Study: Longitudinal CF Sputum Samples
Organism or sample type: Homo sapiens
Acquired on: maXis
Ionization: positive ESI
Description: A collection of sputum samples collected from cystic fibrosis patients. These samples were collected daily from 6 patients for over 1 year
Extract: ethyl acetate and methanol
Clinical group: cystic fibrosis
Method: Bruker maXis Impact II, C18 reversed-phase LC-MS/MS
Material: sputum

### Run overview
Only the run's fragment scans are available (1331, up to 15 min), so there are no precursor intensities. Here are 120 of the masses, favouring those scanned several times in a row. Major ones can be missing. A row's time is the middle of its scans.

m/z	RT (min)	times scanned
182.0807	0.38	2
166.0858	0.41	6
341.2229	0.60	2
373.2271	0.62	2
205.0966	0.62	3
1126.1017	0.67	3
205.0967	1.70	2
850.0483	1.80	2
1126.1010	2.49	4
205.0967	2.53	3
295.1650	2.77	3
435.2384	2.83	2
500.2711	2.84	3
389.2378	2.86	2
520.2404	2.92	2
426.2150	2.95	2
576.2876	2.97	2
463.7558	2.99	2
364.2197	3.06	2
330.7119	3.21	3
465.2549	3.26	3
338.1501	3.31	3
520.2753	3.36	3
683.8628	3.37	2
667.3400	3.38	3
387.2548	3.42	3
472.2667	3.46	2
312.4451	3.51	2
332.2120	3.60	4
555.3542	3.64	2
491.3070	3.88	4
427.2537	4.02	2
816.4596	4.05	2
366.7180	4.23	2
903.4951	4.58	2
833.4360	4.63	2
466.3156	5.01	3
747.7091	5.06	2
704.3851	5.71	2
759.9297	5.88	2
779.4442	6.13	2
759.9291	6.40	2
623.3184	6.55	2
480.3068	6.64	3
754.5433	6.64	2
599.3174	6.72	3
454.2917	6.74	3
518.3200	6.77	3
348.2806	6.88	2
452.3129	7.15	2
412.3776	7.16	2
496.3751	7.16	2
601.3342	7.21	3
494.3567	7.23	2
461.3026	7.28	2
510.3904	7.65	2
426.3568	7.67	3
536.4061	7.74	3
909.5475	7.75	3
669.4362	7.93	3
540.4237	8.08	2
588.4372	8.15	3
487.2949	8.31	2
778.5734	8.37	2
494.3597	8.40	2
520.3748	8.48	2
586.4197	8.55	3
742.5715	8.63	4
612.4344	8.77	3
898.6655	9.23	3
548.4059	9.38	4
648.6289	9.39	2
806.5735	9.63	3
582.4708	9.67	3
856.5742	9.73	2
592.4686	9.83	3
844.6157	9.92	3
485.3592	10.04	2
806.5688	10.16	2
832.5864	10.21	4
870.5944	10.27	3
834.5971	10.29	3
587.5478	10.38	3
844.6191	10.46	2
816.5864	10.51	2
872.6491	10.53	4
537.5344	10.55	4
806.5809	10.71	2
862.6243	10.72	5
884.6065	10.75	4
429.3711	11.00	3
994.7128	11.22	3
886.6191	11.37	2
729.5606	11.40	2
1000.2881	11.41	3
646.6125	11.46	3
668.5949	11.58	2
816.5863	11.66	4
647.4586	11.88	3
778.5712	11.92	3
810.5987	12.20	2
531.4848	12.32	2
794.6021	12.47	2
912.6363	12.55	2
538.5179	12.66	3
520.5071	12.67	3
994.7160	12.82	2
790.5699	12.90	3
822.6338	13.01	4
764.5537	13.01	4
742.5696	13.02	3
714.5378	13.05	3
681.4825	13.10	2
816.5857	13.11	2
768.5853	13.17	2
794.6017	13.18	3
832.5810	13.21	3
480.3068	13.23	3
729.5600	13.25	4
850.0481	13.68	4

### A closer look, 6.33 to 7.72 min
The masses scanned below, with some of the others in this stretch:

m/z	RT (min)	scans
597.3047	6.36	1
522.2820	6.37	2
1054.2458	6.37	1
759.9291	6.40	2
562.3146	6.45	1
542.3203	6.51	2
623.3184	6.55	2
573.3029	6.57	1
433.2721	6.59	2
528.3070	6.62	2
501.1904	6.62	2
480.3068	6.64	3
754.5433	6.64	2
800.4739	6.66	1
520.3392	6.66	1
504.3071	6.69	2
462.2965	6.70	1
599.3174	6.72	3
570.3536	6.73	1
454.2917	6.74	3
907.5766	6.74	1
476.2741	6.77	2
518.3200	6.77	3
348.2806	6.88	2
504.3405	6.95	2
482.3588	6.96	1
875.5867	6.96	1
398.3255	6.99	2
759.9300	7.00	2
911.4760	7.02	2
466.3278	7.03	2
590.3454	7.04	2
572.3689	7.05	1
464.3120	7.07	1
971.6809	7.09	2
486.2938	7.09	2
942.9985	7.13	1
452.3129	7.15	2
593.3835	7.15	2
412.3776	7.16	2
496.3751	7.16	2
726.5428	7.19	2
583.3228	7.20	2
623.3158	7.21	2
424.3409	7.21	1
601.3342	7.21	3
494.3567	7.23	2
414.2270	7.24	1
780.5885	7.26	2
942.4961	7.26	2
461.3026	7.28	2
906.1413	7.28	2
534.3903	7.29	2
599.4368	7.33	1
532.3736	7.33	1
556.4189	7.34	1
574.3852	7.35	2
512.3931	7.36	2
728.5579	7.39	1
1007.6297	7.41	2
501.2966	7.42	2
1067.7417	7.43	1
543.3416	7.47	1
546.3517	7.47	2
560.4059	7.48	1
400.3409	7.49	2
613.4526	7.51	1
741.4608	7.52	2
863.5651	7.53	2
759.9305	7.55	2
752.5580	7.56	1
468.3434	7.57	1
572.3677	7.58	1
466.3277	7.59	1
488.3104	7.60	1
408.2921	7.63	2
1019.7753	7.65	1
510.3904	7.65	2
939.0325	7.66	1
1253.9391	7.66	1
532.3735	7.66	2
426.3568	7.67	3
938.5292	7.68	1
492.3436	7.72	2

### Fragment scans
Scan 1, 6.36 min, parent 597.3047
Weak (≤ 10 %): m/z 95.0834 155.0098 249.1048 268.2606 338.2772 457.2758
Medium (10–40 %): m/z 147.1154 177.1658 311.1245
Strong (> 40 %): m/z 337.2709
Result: No confident formula. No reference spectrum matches.

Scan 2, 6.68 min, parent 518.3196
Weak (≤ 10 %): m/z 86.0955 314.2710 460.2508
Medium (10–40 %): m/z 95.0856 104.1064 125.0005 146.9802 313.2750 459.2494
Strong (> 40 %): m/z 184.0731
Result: Composition C24H50NNaO7P+; not identified further. Confidence 1.00. Likely class: Glycerophospholipids.
Peaks:
- 86.0955 C5H12N+
- 95.0856 C7H11+
- 104.1064 C5H14NO+
- 125.0005 C2H6O4P+
- 313.2750 C22H35N+•

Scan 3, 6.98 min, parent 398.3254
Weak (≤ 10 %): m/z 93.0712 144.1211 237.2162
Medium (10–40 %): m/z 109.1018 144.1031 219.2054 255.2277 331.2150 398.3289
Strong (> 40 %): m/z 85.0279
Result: Composition C23H44NO4+; not identified further. Confidence 0.97. Likely class: Fatty Acyls.
Peaks:
- 85.0279 C4H5O2+
- 109.1018 C8H13+
- 398.3289 C23H44NO4+ (precursor)

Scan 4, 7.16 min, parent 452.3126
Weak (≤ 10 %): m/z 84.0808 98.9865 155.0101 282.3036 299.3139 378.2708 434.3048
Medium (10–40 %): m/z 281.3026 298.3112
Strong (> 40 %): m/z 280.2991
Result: Tentative composition C22H47NO6P+. This scan alone may not settle the call. Confidence 0.87.
Peaks:
- 155.0101 C3H8O5P+
- 280.2991 C19H38N+

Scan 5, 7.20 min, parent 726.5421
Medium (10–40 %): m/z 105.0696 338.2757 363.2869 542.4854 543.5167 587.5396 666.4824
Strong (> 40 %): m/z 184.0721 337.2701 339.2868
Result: Tentative composition C41H77NO7P+.

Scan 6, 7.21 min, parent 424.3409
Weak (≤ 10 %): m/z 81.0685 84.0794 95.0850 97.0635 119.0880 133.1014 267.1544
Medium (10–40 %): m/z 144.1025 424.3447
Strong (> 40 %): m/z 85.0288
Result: Composition C25H46NO4+; not identified further. Confidence 0.99.
Peaks:
- 85.0288 C4H5O2+
- 95.0850 C7H11+
- 97.0635 C6H9O+
- 133.1014 C10H13+
- 144.1025 C7H14NO2+
- 424.3447 C25H46NO4+ (precursor)

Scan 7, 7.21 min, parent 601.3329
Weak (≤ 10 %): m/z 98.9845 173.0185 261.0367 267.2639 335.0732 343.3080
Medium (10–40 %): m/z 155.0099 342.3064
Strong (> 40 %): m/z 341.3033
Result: [M+H]+ of LPI 18:0, C27H53O12P. Confidence 0.98.
Peaks:
- 155.0099 C3H8O5P+
- 341.3033 C21H41O3+

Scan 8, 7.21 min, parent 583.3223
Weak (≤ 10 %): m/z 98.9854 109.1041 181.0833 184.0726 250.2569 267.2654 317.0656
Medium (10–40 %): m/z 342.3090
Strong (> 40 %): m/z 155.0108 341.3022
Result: Tentative composition C27H52O11P+. This scan alone may not settle the call. Confidence 0.84.
Peaks:
- 155.0108 C3H8O5P+

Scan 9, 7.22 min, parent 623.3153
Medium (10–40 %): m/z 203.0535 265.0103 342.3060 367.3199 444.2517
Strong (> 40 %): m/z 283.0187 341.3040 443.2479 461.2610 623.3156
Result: Comes out with scan 7, and the two masses fit one molecule, C27H53O12P, as [M+H]+ there and [M+Na]+ here. Probably LPI 18:0, C27H53O12P, as [M+Na]+. Confidence 0.85.
Peaks:
- 203.0535 C8H11O6+
- 283.0187 C6H13NaO9P+
- 341.3040 C21H41O3+
- 367.3199 C23H43O3+
- 623.3156 C27H53NaO12P+ (precursor)

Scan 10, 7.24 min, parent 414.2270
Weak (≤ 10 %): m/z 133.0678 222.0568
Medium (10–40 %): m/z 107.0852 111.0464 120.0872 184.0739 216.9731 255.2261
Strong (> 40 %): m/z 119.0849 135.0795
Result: Composition C24H32NO5+; not identified further. This scan alone may not settle the call. Confidence 0.96.
Peaks:
- 107.0852 C8H11+
- 119.0849 C9H11+
- 135.0795 C9H11O+

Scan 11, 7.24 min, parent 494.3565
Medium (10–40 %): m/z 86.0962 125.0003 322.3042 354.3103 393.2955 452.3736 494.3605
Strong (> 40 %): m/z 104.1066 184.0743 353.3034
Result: Tentatively the lipid LPC O-17:1 (C25H52NO6P, [M+H]+). Confidence 0.54.
Peaks:
- 86.0962 C5H12N+
- 104.1066 C5H14NO+
- 125.0003 C2H6O4P+
- 353.3034 C22H41O3+
- 494.3605 C25H53NO6P+ (precursor)

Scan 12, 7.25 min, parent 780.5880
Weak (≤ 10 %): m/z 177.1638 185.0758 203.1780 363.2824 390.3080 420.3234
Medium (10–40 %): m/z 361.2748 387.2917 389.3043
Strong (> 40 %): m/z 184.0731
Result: Tentative composition C45H83NO7P+. Confidence 0.81. Likely class: Glycerophospholipids. This scan alone may not settle the call.
Peaks:
- 177.1638 C13H21+
- 184.0731 C5H15NO4P+
- 203.1780 C15H23+
- 361.2748 C26H35N+•
- 387.2917 C28H37N+•
- 389.3043 C25H41O3+
- 420.3234 C22H47NO4P+

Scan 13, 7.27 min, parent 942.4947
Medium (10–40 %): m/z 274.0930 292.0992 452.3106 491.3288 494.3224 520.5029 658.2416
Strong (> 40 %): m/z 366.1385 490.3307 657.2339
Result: No confident formula. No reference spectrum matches.

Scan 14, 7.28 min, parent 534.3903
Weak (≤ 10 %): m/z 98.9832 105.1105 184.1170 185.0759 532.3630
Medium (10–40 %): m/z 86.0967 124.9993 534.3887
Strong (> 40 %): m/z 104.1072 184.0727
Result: C28H57NO6P+; most likely C28H56NO6P as [M+H]+. No structure assigned. Confidence 0.94. Likely class: Glycerophospholipids.
Peaks:
- 86.0967 C5H12N+
- 98.9832 H4O4P+
- 104.1072 C5H14NO+
- 124.9993 C2H6O4P+
- 184.0727 C5H15NO4P+
- 534.3887 C28H57NO6P+ (precursor)

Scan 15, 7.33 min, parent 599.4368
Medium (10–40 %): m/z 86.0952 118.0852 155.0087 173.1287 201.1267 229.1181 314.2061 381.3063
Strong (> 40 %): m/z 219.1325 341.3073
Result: Tentative composition C31H59N4O7+. Confidence 0.53.
Peaks:
- 86.0952 C5H12N+
- 118.0852 C5H12NO2+
- 155.0087 C5H3N2O4+
- 173.1287 C8H17N2O2+
- 201.1267 C14H17O+
- 219.1325 C9H19N2O4+
- 229.1181 C10H17N2O4+
- 314.2061 C15H28N3O4+
- 341.3073 C24H39N+•
- 381.3063 C17H41N4O5+

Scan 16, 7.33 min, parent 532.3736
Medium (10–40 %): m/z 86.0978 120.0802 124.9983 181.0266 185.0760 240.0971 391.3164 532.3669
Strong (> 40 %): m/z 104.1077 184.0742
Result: C28H55NO6P+; most likely C28H54NO6P as [M+H]+. No structure assigned. This scan alone may not settle the call. Confidence 0.72.
Peaks:
- 104.1077 C5H14NO+
- 120.0802 C8H10N+

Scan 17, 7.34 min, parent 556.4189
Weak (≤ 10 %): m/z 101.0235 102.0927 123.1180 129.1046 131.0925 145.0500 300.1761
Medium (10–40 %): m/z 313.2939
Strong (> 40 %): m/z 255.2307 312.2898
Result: C31H58NO7+; most likely C31H57NO7 as [M+H]+. No structure assigned. This scan alone may not settle the call. Confidence 0.74.
Chance of each structure for C31H57NO7 [M+H]+:
- CCCCCCCCCCCCCC(=O)OCCN1C(C)(C)CC(OC(=O)CCC(=O)OCCO)CC1(C)C (in silico) (13%)
- other (87%)
Peaks:
- 101.0235 C4H5O3+
- 145.0500 C6H9O4+
- 255.2307 C16H31O2+
- 312.2898 C19H38NO2+

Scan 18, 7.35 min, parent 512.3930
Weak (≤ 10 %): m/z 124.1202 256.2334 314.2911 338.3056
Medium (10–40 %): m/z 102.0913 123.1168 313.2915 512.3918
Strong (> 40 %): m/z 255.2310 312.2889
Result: C29H54NO6+; most likely C29H53NO6 as [M+H]+. No structure assigned. Confidence 0.75.
Chance of each structure for C29H53NO6 [M+H]+:
- CCCCCCCCCCCCCC(=O)OCCN1C(C)(C)CC(OC(=O)CCC(=O)O)CC1(C)C (in silico) (17%)
- other (83%)
Peaks:
- 102.0913 C5H12NO+
- 123.1168 C9H15+
- 255.2310 C16H31O2+
- 312.2889 C19H38NO2+
- 338.3056 C21H40NO2+
- 512.3918 C29H54NO6+ (precursor)

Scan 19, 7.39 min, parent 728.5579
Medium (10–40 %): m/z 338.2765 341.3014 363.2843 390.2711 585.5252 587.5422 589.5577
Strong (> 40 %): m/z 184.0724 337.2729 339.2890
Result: Composition C41H79NO7P+; not identified further. Confidence 0.97. Likely class: Glycerophospholipids. This scan alone may not settle the call.
Peaks:
- 184.0724 C5H15NO4P+
- 337.2729 C21H37O3+
- 339.2890 C21H39O3+

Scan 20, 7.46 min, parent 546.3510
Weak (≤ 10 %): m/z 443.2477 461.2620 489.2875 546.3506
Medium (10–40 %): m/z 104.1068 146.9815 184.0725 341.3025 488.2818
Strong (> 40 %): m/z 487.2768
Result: Tentatively the lipid LPC 18:0 (C26H54NO7P, [M+Na]+). Confidence 0.53.
Peaks:
- 104.1068 C5H14NO+
- 146.9815 C2H5NaO4P+
- 461.2620 C21H43NaO7P+ (loss of C5H11N)
- 487.2768 C23H45NaO7P+ (loss of C3H9N)
- 546.3506 C26H54NNaO7P+ (precursor)

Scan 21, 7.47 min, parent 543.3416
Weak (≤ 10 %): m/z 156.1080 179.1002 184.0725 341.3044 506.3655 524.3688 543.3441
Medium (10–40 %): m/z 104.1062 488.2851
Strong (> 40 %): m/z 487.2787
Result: Neutral losses: C4H8 to 487.2787. Small ions: 104.1062 C5H14NO+. Commonly read as 104.1062 (choline), though other structures fit. Candidate ion formulas, none certain: C31H47N2O6+ 0.38. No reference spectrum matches.

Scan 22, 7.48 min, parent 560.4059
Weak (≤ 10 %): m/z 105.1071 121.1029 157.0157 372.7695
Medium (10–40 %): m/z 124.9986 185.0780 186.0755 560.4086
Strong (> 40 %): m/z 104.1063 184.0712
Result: C30H59NO6P+; most likely C30H58NO6P as [M+H]+. No structure assigned. Confidence 0.79. Likely class: Glycerophospholipids.
Peaks:
- 104.1063 C5H14NO+
- 124.9986 C2H6O4P+
- 560.4086 C30H59NO6P+ (precursor)

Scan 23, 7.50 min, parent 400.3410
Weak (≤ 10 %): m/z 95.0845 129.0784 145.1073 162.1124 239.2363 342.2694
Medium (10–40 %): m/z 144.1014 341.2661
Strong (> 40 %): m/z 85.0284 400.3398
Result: Composition C23H46NO4+; not identified further. Confidence 1.00. Likely class: Fatty Acyls.
Peaks:
- 85.0284 C4H5O2+
- 144.1014 C7H14NO2+
- 239.2363 C16H31O+
- 400.3398 C23H46NO4+ (precursor)

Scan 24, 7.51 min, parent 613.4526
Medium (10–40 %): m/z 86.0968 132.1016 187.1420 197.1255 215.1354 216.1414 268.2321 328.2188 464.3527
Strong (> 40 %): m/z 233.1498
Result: Small ions: 132.1016 C6H14NO2+. No confident formula. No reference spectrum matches.

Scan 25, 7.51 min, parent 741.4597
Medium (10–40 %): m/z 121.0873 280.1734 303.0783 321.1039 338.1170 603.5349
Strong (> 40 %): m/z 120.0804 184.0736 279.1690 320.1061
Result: Small ions: 120.0804 C8H10N+. Commonly read as 120.0804 (phenylalanine immonium), though other structures fit. No confident formula. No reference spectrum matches.

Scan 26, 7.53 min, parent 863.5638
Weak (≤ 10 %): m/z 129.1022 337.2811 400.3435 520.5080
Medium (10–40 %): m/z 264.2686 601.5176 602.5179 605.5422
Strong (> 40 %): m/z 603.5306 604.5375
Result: Tentative composition C45H84O13P+. This scan alone may not settle the call.

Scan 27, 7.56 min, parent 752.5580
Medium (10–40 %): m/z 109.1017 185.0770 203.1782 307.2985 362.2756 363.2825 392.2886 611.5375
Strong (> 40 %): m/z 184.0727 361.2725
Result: Composition C43H79NO7P+; not identified further. This scan alone may not settle the call. Confidence 0.96.
Peaks:
- 109.1017 C8H13+
- 184.0727 C5H15NO4P+
- 203.1782 C15H23+
- 307.2985 C21H39O+
- 361.2725 C23H37O3+
- 611.5375 C41H71O3+

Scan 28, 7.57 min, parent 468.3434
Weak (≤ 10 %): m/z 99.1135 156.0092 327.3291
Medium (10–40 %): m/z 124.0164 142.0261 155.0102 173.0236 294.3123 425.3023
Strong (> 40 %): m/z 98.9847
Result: Probably LPE O-18:0, C23H50NO6P, as [M+H]+. This scan alone may not settle the call. Confidence 0.78.
Peaks:
- 98.9847 H4O4P+
- 124.0164 C2H7NO3P+
- 142.0261 C2H9NO4P+
- 155.0102 C3H8O5P+
- 425.3023 C21H46O6P+ (loss of C2H5N)

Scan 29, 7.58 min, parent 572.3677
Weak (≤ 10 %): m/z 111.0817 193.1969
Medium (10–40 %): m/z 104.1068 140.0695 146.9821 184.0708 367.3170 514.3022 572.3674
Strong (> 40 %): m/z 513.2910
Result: Composition C28H56NNaO7P+; not identified further.

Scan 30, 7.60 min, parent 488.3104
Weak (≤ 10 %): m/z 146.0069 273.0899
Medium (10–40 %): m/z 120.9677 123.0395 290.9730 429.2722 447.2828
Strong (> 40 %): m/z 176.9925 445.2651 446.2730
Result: Tentative composition C23H48NNaO6P+.

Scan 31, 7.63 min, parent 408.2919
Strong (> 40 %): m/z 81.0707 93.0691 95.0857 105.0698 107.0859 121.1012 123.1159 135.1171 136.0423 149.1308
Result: C24H42NO2S+; most likely C24H41NO2S as [M+H]+. No structure assigned. Confidence 0.95. Likely class: Prenol lipids.
Chance of each structure for C24H41NO2S [M+H]+:
- COC(=O)C(CS)NCC=C(C)CCC=C(C)CCC=C(C)CCC=C(C)C (20%)
- other (80%)
Peaks:
- 93.0691 C7H9+
- 95.0857 C7H11+
- 105.0698 C8H9+
- 107.0859 C8H11+
- 121.1012 C9H13+
- 123.1159 C9H15+
- 135.1171 C10H15+
- 136.0423 C4H10NO2S+

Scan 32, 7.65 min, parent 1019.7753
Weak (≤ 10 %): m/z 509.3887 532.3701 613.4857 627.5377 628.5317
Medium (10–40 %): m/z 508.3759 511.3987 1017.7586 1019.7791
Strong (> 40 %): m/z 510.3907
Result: Tentative composition C52H113N2O12P2+. This ion alone may not settle the call. Confidence 0.83.
Peaks:
- 510.3907 C26H57NO6P+
- 511.3987 C30H55O6+
- 1019.7791 C52H113N2O12P2+ (precursor)

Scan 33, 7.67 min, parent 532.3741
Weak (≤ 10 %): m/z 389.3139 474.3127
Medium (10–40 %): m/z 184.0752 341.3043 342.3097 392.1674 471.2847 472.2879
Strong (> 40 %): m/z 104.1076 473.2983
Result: Tentative composition C26H56NNaO6P+. This scan alone may not settle the call. Confidence 0.71.
Peaks:
- 104.1076 C5H14NO+
- 341.3043 C21H41O3+
- 473.2983 C23H47NaO6P+ (loss of C3H9N)

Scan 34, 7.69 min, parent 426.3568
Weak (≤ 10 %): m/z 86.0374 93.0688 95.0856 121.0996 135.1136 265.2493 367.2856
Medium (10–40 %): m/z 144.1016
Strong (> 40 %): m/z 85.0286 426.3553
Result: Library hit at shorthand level: CAR 18:1 | C25H47NO4 | [M+H]+. Belongs to acylcarnitine.
Peaks:
- 85.0286 C4H5O2+
- 95.0856 C7H11+
- 144.1016 C7H14NO2+
- 426.3553 C25H48NO4+ (precursor)

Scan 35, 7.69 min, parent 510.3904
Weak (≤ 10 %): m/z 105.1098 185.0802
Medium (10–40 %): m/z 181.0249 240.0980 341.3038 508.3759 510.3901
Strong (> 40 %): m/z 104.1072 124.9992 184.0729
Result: C26H56NO6P, [M+H]+: LPC O-18:0 or an isomer (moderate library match). The spectrum gives chain length, not branching or attachment site.
Peaks:
- 104.1072 C5H14NO+
- 124.9992 C2H6O4P+
- 181.0249 C5H10O5P+
- 184.0729 C5H15NO4P+
- 240.0980 C8H19NO5P+
- 510.3901 C26H57NO6P+ (precursor)

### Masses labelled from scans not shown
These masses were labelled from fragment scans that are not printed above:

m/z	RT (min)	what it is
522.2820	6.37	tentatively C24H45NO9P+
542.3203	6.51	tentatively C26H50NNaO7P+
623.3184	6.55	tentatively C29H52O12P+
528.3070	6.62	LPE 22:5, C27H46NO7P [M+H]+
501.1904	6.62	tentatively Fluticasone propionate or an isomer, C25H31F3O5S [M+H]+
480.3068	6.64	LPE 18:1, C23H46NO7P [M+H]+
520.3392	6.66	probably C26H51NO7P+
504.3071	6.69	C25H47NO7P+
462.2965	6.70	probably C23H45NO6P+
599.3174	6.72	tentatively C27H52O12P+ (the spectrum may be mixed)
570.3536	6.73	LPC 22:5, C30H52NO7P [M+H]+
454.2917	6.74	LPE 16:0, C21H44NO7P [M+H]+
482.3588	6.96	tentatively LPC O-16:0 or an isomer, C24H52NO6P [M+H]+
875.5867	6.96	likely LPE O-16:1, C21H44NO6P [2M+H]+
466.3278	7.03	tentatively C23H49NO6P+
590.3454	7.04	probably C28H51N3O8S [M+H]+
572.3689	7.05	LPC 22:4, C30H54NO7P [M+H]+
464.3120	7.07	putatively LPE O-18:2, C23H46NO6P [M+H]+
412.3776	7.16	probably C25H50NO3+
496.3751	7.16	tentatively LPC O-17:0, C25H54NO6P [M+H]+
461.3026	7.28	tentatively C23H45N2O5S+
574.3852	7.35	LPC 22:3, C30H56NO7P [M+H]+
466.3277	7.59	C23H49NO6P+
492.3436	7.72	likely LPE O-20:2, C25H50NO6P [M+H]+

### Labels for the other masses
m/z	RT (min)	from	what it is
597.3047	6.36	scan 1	unknown
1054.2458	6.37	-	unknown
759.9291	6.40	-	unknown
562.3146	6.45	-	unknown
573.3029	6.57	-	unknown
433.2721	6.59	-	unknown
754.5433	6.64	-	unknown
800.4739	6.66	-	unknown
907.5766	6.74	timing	probably [2M+H]+ of the molecule that gives 454.2917 (LPE 16:0)
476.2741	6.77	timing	probably [M+Na]+ of the molecule that gives 454.2917 (LPE 16:0)
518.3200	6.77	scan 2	C24H50NNaO7P+
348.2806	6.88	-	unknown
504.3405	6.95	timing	probably [M+Na]+ of the molecule that gives 482.3588 (tentatively LPC O-16:0 or an isomer)
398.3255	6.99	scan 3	C23H44NO4+
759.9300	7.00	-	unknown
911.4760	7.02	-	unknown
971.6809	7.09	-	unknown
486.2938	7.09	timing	probably [M+Na]+ of the molecule that gives 464.3120 (putatively LPE O-18:2)
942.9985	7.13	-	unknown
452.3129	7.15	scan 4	tentatively C22H47NO6P+
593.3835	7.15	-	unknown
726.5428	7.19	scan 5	tentatively C41H77NO7P+
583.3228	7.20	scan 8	tentatively C27H52O11P+
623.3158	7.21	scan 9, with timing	probably [M+Na]+ of the molecule that gives 601.3342 (LPI 18:0)
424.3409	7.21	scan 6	C25H46NO4+
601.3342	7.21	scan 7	LPI 18:0, C27H53O12P [M+H]+
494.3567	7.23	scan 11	tentatively LPC O-17:1, C25H52NO6P [M+H]+
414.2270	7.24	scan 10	probably C24H32NO5+
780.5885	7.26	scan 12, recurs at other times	tentatively C45H83NO7P+ (perhaps background, or a peak's tail)
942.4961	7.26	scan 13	unknown
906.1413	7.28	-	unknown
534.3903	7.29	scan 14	probably C28H56NO6P [M+H]+
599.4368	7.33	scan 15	tentatively C31H59N4O7+
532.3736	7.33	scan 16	probably C28H54NO6P [M+H]+
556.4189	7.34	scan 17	probably C31H57NO7 [M+H]+
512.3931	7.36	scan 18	probably C29H53NO6 [M+H]+
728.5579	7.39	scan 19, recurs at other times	probably C41H79NO7P+ (perhaps background, or a peak's tail)
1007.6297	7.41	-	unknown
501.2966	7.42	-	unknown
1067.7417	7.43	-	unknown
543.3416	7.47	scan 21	unknown
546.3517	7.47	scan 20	tentatively LPC 18:0, C26H54NO7P [M+Na]+
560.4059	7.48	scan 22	probably C30H58NO6P [M+H]+
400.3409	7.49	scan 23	C23H46NO4+
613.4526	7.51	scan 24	unknown
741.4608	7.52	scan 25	unknown
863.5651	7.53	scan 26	tentatively C45H84O13P+
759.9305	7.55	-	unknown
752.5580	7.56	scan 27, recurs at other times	probably C43H79NO7P+ (perhaps background, or a peak's tail)
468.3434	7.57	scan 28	likely LPE O-18:0, C23H50NO6P [M+H]+
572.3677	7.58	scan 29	probably C28H56NNaO7P+
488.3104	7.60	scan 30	tentatively C23H48NNaO6P+
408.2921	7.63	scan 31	probably C24H41NO2S [M+H]+
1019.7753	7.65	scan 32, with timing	probably [2M+H]+ of the molecule that gives 510.3904 (tentatively LPC O-18:0 or an isomer)
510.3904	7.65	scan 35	tentatively LPC O-18:0 or an isomer, C26H56NO6P [M+H]+
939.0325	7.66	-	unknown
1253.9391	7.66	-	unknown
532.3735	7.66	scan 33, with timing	probably [M+Na]+ of the molecule that gives 510.3904 (tentatively LPC O-18:0 or an isomer)
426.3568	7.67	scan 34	putatively CAR 18:1, C25H47NO4 [M+H]+
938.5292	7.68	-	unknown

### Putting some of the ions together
- At 6.74 min, 3 masses probably come from one molecule, LPE 16:0 (C21H44NO7P): 454.2917 [M+H]+, 476.2741 [M+Na]+ and 907.5766 [2M+H]+.
- At 6.96 min, 2 masses probably come from one molecule, tentatively LPC O-16:0 or an isomer (C24H52NO6P): 482.3588 [M+H]+ and 504.3405 [M+Na]+.
- At 7.07 min, 2 masses probably come from one molecule, putatively LPE O-18:2 (C23H46NO6P): 464.3120 [M+H]+ and 486.2938 [M+Na]+.
- At 7.21 min, 2 masses probably come from one molecule, LPI 18:0 (C27H53O12P): 601.3342 [M+H]+ and 623.3158 [M+Na]+.
- At 7.65 min, 3 masses probably come from one molecule, tentatively LPC O-18:0 or an isomer (C26H56NO6P): 510.3904 [M+H]+, 532.3735 [M+Na]+ and 1019.7753 [2M+H]+.